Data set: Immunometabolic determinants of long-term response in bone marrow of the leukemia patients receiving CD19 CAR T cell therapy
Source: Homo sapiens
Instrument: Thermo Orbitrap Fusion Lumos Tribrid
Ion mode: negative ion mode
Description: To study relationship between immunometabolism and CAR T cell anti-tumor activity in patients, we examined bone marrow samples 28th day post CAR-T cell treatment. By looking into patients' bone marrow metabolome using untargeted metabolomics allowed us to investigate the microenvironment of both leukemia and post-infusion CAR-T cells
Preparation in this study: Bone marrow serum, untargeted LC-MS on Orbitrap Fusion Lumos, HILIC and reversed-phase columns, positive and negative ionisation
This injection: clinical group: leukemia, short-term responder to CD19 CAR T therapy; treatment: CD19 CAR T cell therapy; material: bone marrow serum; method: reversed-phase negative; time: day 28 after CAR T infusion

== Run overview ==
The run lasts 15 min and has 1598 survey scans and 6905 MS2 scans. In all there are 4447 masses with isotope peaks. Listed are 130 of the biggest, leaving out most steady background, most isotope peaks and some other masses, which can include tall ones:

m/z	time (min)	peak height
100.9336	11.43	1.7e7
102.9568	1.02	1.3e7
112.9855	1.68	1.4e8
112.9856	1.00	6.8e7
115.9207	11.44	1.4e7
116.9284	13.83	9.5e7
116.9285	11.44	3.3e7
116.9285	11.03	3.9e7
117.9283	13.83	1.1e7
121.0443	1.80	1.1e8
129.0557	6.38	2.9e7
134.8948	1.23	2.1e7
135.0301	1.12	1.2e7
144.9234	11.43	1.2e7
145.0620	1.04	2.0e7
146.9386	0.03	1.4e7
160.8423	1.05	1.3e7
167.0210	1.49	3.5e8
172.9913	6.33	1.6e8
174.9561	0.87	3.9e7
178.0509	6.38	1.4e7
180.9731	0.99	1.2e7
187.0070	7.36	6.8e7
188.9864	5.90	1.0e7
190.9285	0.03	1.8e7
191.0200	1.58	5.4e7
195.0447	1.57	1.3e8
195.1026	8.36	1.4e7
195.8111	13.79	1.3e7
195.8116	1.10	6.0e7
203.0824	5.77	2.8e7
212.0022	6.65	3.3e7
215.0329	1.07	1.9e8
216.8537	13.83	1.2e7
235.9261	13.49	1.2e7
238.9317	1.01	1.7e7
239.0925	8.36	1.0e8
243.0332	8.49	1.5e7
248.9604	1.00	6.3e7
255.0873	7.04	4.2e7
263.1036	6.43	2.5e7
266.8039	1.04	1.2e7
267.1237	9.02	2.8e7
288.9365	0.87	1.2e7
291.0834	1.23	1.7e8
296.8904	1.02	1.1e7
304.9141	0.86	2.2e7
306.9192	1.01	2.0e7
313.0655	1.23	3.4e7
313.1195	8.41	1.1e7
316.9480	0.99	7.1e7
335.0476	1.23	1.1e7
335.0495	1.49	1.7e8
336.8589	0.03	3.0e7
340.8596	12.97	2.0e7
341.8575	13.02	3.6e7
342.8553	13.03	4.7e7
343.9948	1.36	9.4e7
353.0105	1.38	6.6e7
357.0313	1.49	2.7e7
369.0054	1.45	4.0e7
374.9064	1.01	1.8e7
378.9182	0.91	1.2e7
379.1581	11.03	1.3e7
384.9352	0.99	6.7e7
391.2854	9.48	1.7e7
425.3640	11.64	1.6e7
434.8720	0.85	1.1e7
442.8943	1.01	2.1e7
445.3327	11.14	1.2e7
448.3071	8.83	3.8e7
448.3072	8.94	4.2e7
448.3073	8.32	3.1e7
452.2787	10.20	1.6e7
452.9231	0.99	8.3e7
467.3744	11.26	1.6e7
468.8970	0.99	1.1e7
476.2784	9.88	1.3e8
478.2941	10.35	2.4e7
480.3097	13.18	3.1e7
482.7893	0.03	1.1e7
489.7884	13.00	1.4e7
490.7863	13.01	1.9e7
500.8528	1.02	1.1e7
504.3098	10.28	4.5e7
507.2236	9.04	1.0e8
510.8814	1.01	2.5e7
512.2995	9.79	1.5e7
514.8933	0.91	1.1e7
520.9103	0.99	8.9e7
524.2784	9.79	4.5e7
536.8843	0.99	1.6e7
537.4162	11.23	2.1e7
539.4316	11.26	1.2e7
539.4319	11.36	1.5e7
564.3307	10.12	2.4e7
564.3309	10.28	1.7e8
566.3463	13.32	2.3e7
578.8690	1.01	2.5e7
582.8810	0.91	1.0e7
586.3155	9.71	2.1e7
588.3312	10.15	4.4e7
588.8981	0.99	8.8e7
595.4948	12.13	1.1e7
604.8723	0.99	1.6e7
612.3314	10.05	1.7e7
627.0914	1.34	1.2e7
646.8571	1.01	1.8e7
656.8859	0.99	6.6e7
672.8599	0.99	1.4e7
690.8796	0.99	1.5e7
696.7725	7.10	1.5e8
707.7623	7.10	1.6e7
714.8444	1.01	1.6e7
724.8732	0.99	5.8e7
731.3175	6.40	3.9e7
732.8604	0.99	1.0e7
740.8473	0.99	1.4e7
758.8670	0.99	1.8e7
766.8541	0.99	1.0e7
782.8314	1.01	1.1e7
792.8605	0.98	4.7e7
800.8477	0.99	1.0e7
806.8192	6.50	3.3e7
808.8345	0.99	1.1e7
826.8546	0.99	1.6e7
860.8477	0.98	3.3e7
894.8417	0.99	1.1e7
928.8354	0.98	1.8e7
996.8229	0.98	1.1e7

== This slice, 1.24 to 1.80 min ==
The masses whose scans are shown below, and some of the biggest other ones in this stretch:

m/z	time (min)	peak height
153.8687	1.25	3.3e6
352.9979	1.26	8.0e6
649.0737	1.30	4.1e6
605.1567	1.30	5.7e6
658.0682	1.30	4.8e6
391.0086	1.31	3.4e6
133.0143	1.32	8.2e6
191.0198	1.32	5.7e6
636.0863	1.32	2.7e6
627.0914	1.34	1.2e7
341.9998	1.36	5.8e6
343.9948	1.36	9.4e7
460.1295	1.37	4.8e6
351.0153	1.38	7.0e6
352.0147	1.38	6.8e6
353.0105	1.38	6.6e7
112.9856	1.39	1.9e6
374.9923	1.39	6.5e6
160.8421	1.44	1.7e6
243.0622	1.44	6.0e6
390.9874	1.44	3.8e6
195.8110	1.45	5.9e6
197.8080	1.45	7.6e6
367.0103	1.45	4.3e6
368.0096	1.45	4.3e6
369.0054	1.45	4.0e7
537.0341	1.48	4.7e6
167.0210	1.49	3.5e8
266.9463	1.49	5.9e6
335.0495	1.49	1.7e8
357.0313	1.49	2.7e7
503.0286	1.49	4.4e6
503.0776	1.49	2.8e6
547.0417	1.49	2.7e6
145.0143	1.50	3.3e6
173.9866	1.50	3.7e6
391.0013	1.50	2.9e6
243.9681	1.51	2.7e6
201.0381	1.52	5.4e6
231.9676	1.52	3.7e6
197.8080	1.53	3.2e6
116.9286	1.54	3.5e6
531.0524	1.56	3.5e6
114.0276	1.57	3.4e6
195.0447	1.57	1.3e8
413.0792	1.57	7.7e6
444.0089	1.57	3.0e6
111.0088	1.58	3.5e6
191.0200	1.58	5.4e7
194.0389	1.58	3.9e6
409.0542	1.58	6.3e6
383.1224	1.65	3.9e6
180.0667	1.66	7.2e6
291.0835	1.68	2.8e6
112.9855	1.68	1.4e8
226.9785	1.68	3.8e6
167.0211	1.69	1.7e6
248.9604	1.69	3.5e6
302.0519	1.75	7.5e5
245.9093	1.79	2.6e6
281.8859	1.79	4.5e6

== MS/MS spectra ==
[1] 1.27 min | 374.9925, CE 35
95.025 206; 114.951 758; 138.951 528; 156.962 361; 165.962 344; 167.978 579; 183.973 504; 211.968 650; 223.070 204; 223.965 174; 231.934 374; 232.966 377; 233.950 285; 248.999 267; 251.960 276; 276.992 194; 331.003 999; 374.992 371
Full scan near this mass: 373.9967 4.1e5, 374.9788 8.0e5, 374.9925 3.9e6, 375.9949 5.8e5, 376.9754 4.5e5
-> Likely inorganic or metal-containing ion.

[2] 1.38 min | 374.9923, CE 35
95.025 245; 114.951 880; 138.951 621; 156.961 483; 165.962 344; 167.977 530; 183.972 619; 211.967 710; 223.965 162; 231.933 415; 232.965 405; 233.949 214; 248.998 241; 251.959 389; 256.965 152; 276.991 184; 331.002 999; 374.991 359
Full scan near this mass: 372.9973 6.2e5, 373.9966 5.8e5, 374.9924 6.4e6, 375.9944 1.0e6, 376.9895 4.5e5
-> Likely inorganic or metal-containing ion.

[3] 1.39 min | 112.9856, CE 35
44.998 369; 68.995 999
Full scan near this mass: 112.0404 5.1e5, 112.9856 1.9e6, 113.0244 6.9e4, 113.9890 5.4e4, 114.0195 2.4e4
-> Likely Trifluoroacetic acid, O=C(O)C(F)(F)F (C2HF3O2, [M-H]-). Class: Carboxylic acids and derivatives.
Peak formulas, by exact mass: m/z 68.995 CF3- (CO2 lost)
Chance of each structure for C2HF3O2 [M-H]-: Trifluoroacetic acid, O=C(O)C(F)(F)F, p=81%; something else, p=19%

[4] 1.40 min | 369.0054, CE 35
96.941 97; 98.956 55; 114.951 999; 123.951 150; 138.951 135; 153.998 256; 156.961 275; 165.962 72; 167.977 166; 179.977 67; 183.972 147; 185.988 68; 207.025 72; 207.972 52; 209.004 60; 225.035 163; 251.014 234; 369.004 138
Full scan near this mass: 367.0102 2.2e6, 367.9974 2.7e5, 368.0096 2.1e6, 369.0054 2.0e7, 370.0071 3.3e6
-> Likely inorganic or metal-containing ion.

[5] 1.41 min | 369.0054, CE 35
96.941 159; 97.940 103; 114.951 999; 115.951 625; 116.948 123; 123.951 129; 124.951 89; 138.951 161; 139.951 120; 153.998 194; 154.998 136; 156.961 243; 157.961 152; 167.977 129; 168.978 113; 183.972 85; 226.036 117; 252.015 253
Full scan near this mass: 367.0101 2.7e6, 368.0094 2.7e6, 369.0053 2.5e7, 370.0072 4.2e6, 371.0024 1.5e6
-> Likely inorganic or metal-containing ion.

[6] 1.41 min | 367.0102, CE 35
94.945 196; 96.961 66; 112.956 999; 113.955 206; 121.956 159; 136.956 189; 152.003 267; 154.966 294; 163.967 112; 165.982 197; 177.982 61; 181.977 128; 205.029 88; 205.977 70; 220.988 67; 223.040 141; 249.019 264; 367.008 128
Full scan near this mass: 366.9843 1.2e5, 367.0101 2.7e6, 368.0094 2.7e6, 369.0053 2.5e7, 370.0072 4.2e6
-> Likely metal adduct ion.

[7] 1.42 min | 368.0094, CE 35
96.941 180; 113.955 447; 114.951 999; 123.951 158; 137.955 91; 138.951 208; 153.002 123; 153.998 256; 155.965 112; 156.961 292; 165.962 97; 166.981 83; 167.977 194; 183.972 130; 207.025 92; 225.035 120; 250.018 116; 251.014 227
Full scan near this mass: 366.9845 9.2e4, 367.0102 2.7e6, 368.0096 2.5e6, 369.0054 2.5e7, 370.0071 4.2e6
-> Likely inorganic or metal-containing ion.

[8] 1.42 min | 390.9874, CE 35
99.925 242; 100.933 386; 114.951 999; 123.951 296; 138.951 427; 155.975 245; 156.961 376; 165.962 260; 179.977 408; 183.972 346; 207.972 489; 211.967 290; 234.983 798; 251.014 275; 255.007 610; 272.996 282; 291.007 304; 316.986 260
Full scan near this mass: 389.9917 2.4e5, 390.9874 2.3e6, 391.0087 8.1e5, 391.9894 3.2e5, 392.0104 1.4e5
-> Likely inorganic or metal-containing ion.

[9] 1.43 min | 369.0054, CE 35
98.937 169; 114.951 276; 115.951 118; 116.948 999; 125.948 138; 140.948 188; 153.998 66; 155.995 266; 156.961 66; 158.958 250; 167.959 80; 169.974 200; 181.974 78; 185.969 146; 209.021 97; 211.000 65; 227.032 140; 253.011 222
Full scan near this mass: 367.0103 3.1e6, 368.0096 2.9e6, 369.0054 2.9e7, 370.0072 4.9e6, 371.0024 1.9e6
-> Likely inorganic or metal-containing ion.

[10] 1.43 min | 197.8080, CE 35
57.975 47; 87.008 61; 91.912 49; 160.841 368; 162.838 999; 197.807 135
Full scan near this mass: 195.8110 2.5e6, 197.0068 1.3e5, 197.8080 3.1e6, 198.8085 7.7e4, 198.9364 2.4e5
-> Likely inorganic or metal-containing ion.

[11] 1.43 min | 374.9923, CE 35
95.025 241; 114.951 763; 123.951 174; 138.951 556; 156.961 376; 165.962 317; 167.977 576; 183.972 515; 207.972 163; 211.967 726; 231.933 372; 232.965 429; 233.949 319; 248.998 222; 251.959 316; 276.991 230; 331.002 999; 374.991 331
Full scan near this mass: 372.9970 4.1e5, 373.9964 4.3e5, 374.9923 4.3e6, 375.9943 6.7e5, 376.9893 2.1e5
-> Likely inorganic or metal-containing ion.

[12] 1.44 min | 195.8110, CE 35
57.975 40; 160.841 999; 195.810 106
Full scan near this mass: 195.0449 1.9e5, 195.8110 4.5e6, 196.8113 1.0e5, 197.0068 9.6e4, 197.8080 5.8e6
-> Likely inorganic or metal-containing ion. A better scan would help confirm this.

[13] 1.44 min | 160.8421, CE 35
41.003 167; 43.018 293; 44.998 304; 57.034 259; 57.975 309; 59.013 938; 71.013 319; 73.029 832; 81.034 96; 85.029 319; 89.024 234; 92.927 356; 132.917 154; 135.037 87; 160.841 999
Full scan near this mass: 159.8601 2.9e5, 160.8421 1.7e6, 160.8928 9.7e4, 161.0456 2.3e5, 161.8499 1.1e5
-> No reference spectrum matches. No confident formula.

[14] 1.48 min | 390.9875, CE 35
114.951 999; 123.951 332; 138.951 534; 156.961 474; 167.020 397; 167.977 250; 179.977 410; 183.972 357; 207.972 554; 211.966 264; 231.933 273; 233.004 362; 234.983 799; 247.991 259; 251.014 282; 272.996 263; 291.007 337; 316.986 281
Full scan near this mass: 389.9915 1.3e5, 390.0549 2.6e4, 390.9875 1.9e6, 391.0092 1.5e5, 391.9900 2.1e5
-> Likely inorganic or metal-containing ion.

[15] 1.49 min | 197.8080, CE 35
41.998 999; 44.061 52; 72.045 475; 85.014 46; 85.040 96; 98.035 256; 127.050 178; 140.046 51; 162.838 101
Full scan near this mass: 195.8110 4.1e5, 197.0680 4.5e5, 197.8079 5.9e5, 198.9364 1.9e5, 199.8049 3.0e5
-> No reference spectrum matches. No confident formula.

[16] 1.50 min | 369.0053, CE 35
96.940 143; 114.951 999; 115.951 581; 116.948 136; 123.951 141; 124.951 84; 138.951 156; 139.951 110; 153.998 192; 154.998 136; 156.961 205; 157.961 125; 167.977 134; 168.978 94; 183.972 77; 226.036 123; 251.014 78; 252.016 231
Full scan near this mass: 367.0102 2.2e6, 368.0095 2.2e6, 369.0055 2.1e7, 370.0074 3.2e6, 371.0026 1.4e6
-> Likely inorganic or metal-containing ion.

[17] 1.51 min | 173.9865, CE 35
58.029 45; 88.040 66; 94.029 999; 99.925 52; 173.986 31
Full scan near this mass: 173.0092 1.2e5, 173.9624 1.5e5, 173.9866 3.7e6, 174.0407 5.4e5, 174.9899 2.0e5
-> C5H4NO4S-; most likely C5H5NO4S as [M-H]-. No structure assigned.
Peak formulas, by exact mass: m/z 173.986 C5H4NO4S- precursor; m/z 94.029 C5H4NO- (SO3 lost); m/z 58.029 C2H4NO-

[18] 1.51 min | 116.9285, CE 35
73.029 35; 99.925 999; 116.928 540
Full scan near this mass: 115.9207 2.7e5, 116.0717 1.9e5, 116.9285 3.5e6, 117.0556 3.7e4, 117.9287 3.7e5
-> Likely inorganic or metal-containing ion. A better scan would help confirm this.

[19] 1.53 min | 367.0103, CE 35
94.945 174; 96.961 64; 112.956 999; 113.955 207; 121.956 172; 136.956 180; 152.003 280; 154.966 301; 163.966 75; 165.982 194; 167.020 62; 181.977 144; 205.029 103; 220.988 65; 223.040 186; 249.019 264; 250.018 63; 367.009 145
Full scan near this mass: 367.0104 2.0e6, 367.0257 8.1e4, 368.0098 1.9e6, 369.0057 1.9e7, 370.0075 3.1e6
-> Likely metal adduct ion.

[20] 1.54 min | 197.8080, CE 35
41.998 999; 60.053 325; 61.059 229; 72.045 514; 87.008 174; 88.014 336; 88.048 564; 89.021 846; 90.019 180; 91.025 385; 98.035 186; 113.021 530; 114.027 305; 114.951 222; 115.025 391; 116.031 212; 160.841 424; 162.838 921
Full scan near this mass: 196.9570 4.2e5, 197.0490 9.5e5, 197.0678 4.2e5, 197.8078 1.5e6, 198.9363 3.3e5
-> Likely inorganic or metal-containing ion. A better scan would help confirm this.

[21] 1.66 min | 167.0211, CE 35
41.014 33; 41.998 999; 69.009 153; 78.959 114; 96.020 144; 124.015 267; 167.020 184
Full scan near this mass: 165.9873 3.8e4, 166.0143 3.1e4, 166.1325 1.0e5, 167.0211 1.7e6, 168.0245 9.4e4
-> C5H4N4O3, seen as [M-H]-. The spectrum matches Uric acid, Oc1nc(O)c2nc(O)[nH]c2n1 (MSI level 2). (Organoheterocyclic compounds / Imidazopyrimidines).
Peak formulas, by exact mass: m/z 167.020 C5H3N4O3- precursor; m/z 124.015 C4H2N3O2- (HNCO lost); m/z 96.020 C3H2N3O- (C2HNO2 lost); m/z 69.009 C2HN2O- (C3H2N2O2 lost); m/z 41.998 CNO-

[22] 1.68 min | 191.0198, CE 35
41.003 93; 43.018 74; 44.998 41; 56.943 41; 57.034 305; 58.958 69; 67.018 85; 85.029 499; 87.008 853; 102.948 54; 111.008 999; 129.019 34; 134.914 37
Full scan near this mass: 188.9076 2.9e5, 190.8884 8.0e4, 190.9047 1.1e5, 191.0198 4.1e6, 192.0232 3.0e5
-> C6H8O7, seen as [M-H]-. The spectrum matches Citric acid, O=C(O)CC(O)(CC(=O)O)C(=O)O (MSI level 2). A positional isomer or stereoisomer could give the same spectrum. Belongs to Organic acids and derivatives / Carboxylic acids and derivatives.
Peak formulas, by exact mass: m/z 129.019 C5H5O4- (CH2O3 lost); m/z 111.008 C5H3O3- (CH4O4 lost); m/z 87.008 C3H3O3-; m/z 85.029 C4H5O2-; m/z 67.018 C4H3O-; m/z 57.034 C3H5O-; m/z 43.018 C2H3O-; m/z 41.003 C2HO-

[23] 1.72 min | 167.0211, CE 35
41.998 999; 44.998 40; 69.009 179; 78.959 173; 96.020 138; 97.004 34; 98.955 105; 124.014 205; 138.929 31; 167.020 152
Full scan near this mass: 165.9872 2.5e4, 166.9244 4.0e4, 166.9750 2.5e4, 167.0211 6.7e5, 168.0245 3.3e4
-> [M-H]-, C5H4N4O3, Oc1nc(O)c2nc(O)[nH]c2n1, Uric acid [level 2] A positional isomer or stereoisomer could give the same spectrum.
Peak formulas, by exact mass: m/z 167.020 C5H3N4O3- precursor; m/z 124.014 C4H2N3O2- (HNCO lost); m/z 97.004 C3HN2O2- (C2H2N2O lost); m/z 96.020 C3H2N3O- (C2HNO2 lost); m/z 69.009 C2HN2O- (C3H2N2O2 lost); m/z 41.998 CNO-

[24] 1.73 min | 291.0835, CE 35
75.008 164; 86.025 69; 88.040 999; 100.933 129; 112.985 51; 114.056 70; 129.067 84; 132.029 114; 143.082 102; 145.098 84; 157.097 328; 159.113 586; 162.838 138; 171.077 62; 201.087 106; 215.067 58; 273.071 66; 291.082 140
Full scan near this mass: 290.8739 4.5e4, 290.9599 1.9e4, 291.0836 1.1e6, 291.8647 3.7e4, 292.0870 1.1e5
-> C10H16N2O8, seen as [M-H]-. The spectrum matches EDTA, O=C(O)CN(CCN(CC(=O)O)CC(=O)O)CC(=O)O (MSI level 2). Isomers are not excluded.
Peak formulas, by exact mass: m/z 291.082 C10H15N2O8- precursor; m/z 273.071 C10H13N2O7- (H2O lost); m/z 215.067 C8H11N2O5- (C2H4O3 lost); m/z 201.087 C8H13N2O4- (C2H2O4 lost); m/z 171.077 C7H11N2O3-; m/z 159.113 C7H15N2O2-; m/z 157.097 C7H13N2O2-; m/z 145.098 C6H13N2O2-; m/z 143.082 C6H11N2O2-; m/z 132.029 C4H6NO4- (*N(CC(=O)O)CC(=O)O); m/z 129.067 C5H9N2O2-; m/z 114.056 C5H8NO2-; m/z 88.040 C3H6NO2-; m/z 86.025 C3H4NO2-; m/z 75.008 C2H3O3-

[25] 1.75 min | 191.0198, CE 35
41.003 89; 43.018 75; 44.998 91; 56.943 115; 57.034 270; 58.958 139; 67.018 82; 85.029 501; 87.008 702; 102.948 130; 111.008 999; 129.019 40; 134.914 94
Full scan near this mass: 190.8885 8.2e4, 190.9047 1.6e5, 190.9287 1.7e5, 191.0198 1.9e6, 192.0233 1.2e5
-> [M-H]-, C6H8O7, O=C(O)CC(O)(CC(=O)O)C(=O)O, Citric acid [level 2]. Class: Organic acids and derivatives > Carboxylic acids and derivatives.
Peak formulas, by exact mass: m/z 129.019 C5H5O4- (CH2O3 lost); m/z 111.008 C5H3O3- (CH4O4 lost); m/z 87.008 C3H3O3-; m/z 85.029 C4H5O2-; m/z 67.018 C4H3O-; m/z 57.034 C3H5O-; m/z 44.998 CHO2-; m/z 43.018 C2H3O-; m/z 41.003 C2HO-

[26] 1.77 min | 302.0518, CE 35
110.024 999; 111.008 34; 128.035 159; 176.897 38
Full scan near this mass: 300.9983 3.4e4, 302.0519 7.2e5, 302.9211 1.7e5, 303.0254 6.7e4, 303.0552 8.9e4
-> C11H12NO9-; most likely C11H13NO9 as [M-H]-. No structure assigned.
Peak formulas, by exact mass: m/z 128.035 C5H6NO3-; m/z 110.024 C5H4NO2-
Chance of each structure for C11H13NO9 [M-H]-: O=C(O)CCC(C(=O)O)N1C(=O)CC(O)(CC(=O)O)C1=O, p=12%; O=C(O)C=C(CC(=O)NC(CCC(=O)O)C(=O)O)C(=O)O (in silico), p=11%; something else, p=77%

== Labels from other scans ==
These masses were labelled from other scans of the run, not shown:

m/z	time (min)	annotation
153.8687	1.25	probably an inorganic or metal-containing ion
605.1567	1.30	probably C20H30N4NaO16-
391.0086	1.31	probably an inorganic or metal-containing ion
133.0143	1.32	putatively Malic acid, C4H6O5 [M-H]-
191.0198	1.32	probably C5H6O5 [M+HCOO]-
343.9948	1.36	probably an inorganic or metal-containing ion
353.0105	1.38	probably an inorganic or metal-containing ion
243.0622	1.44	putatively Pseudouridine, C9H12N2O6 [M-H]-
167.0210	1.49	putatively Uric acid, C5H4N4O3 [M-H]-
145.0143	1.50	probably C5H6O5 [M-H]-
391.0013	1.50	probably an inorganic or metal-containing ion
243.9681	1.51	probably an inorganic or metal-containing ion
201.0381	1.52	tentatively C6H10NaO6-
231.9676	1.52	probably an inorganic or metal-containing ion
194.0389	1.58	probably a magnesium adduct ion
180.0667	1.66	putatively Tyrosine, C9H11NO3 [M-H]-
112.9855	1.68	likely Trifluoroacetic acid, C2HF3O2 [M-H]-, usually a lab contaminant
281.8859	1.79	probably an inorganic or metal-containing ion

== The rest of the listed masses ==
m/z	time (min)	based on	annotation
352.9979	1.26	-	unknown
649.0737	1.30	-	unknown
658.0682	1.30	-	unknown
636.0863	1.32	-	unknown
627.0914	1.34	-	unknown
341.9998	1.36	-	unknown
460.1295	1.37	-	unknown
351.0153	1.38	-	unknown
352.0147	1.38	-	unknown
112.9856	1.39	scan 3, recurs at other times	likely Trifluoroacetic acid, C2HF3O2 [M-H]-, usually a lab contaminant (perhaps background, or a peak's tail)
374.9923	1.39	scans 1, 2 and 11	probably an inorganic or metal-containing ion
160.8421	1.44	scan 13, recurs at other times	unknown (perhaps background, or a peak's tail)
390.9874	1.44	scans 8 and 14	probably an inorganic or metal-containing ion
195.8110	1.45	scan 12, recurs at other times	probably an inorganic or metal-containing ion (perhaps background, or a peak's tail)
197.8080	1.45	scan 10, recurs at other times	probably an inorganic or metal-containing ion (perhaps background, or a peak's tail)
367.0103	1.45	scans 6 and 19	probably a metal adduct ion
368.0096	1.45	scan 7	probably an inorganic or metal-containing ion
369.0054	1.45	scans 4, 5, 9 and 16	probably an inorganic or metal-containing ion
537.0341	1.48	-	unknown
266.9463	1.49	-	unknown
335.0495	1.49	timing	probably [2M-H]- of the molecule that gives 167.0210 (putatively Uric acid)
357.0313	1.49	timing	probably [2M+Na-2H]- of the molecule that gives 167.0210 (putatively Uric acid)
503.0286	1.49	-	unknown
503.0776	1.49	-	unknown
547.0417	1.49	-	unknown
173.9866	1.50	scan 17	probably C5H5NO4S [M-H]-
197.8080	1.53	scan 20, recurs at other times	probably an inorganic or metal-containing ion (perhaps background, or a peak's tail)
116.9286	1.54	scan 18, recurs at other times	probably an inorganic or metal-containing ion (perhaps background, or a peak's tail)
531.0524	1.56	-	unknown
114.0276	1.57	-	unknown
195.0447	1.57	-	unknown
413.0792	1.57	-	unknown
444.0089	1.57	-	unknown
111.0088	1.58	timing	probably an in-source fragment of the molecule that gives 191.0200 (putatively Citric acid)
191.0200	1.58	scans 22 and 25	putatively Citric acid, C6H8O7 [M-H]-
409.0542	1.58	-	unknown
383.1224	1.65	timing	probably [2M+Na-2H]- of the molecule that gives 180.0667 (putatively Tyrosine)
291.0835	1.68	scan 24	putatively EDTA, C10H16N2O8 [M-H]-, usually a lab contaminant
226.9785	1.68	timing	probably [2M-H]- of the molecule that gives 112.9855 (likely Trifluoroacetic acid), usually a lab contaminant
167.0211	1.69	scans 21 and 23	putatively Uric acid, C5H4N4O3 [M-H]-
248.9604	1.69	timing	probably [2M+Na-2H]- of the molecule that gives 112.9855 (likely Trifluoroacetic acid), usually a lab contaminant
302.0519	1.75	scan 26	probably C11H13NO9 [M-H]-
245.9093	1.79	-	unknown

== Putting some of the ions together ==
- At 1.49 min, 3 masses probably come from one molecule, putatively Uric acid (C5H4N4O3): 167.0210 [M-H]-, 335.0495 [2M-H]- and 357.0313 [2M+Na-2H]-.
- At 1.58 min, 2 masses probably come from one molecule, putatively Citric acid (C6H8O7): 191.0200 [M-H]- and 111.0088 fragment.
- At 1.66 min, 2 masses probably come from one molecule, putatively Tyrosine (C9H11NO3): 180.0667 [M-H]- and 383.1224 [2M+Na-2H]-.
- At 1.68 min, 3 masses probably come from one molecule, likely Trifluoroacetic acid (C2HF3O2), usually a lab contaminant: 112.9855 [M-H]-, 226.9785 [2M-H]- and 248.9604 [2M+Na-2H]-.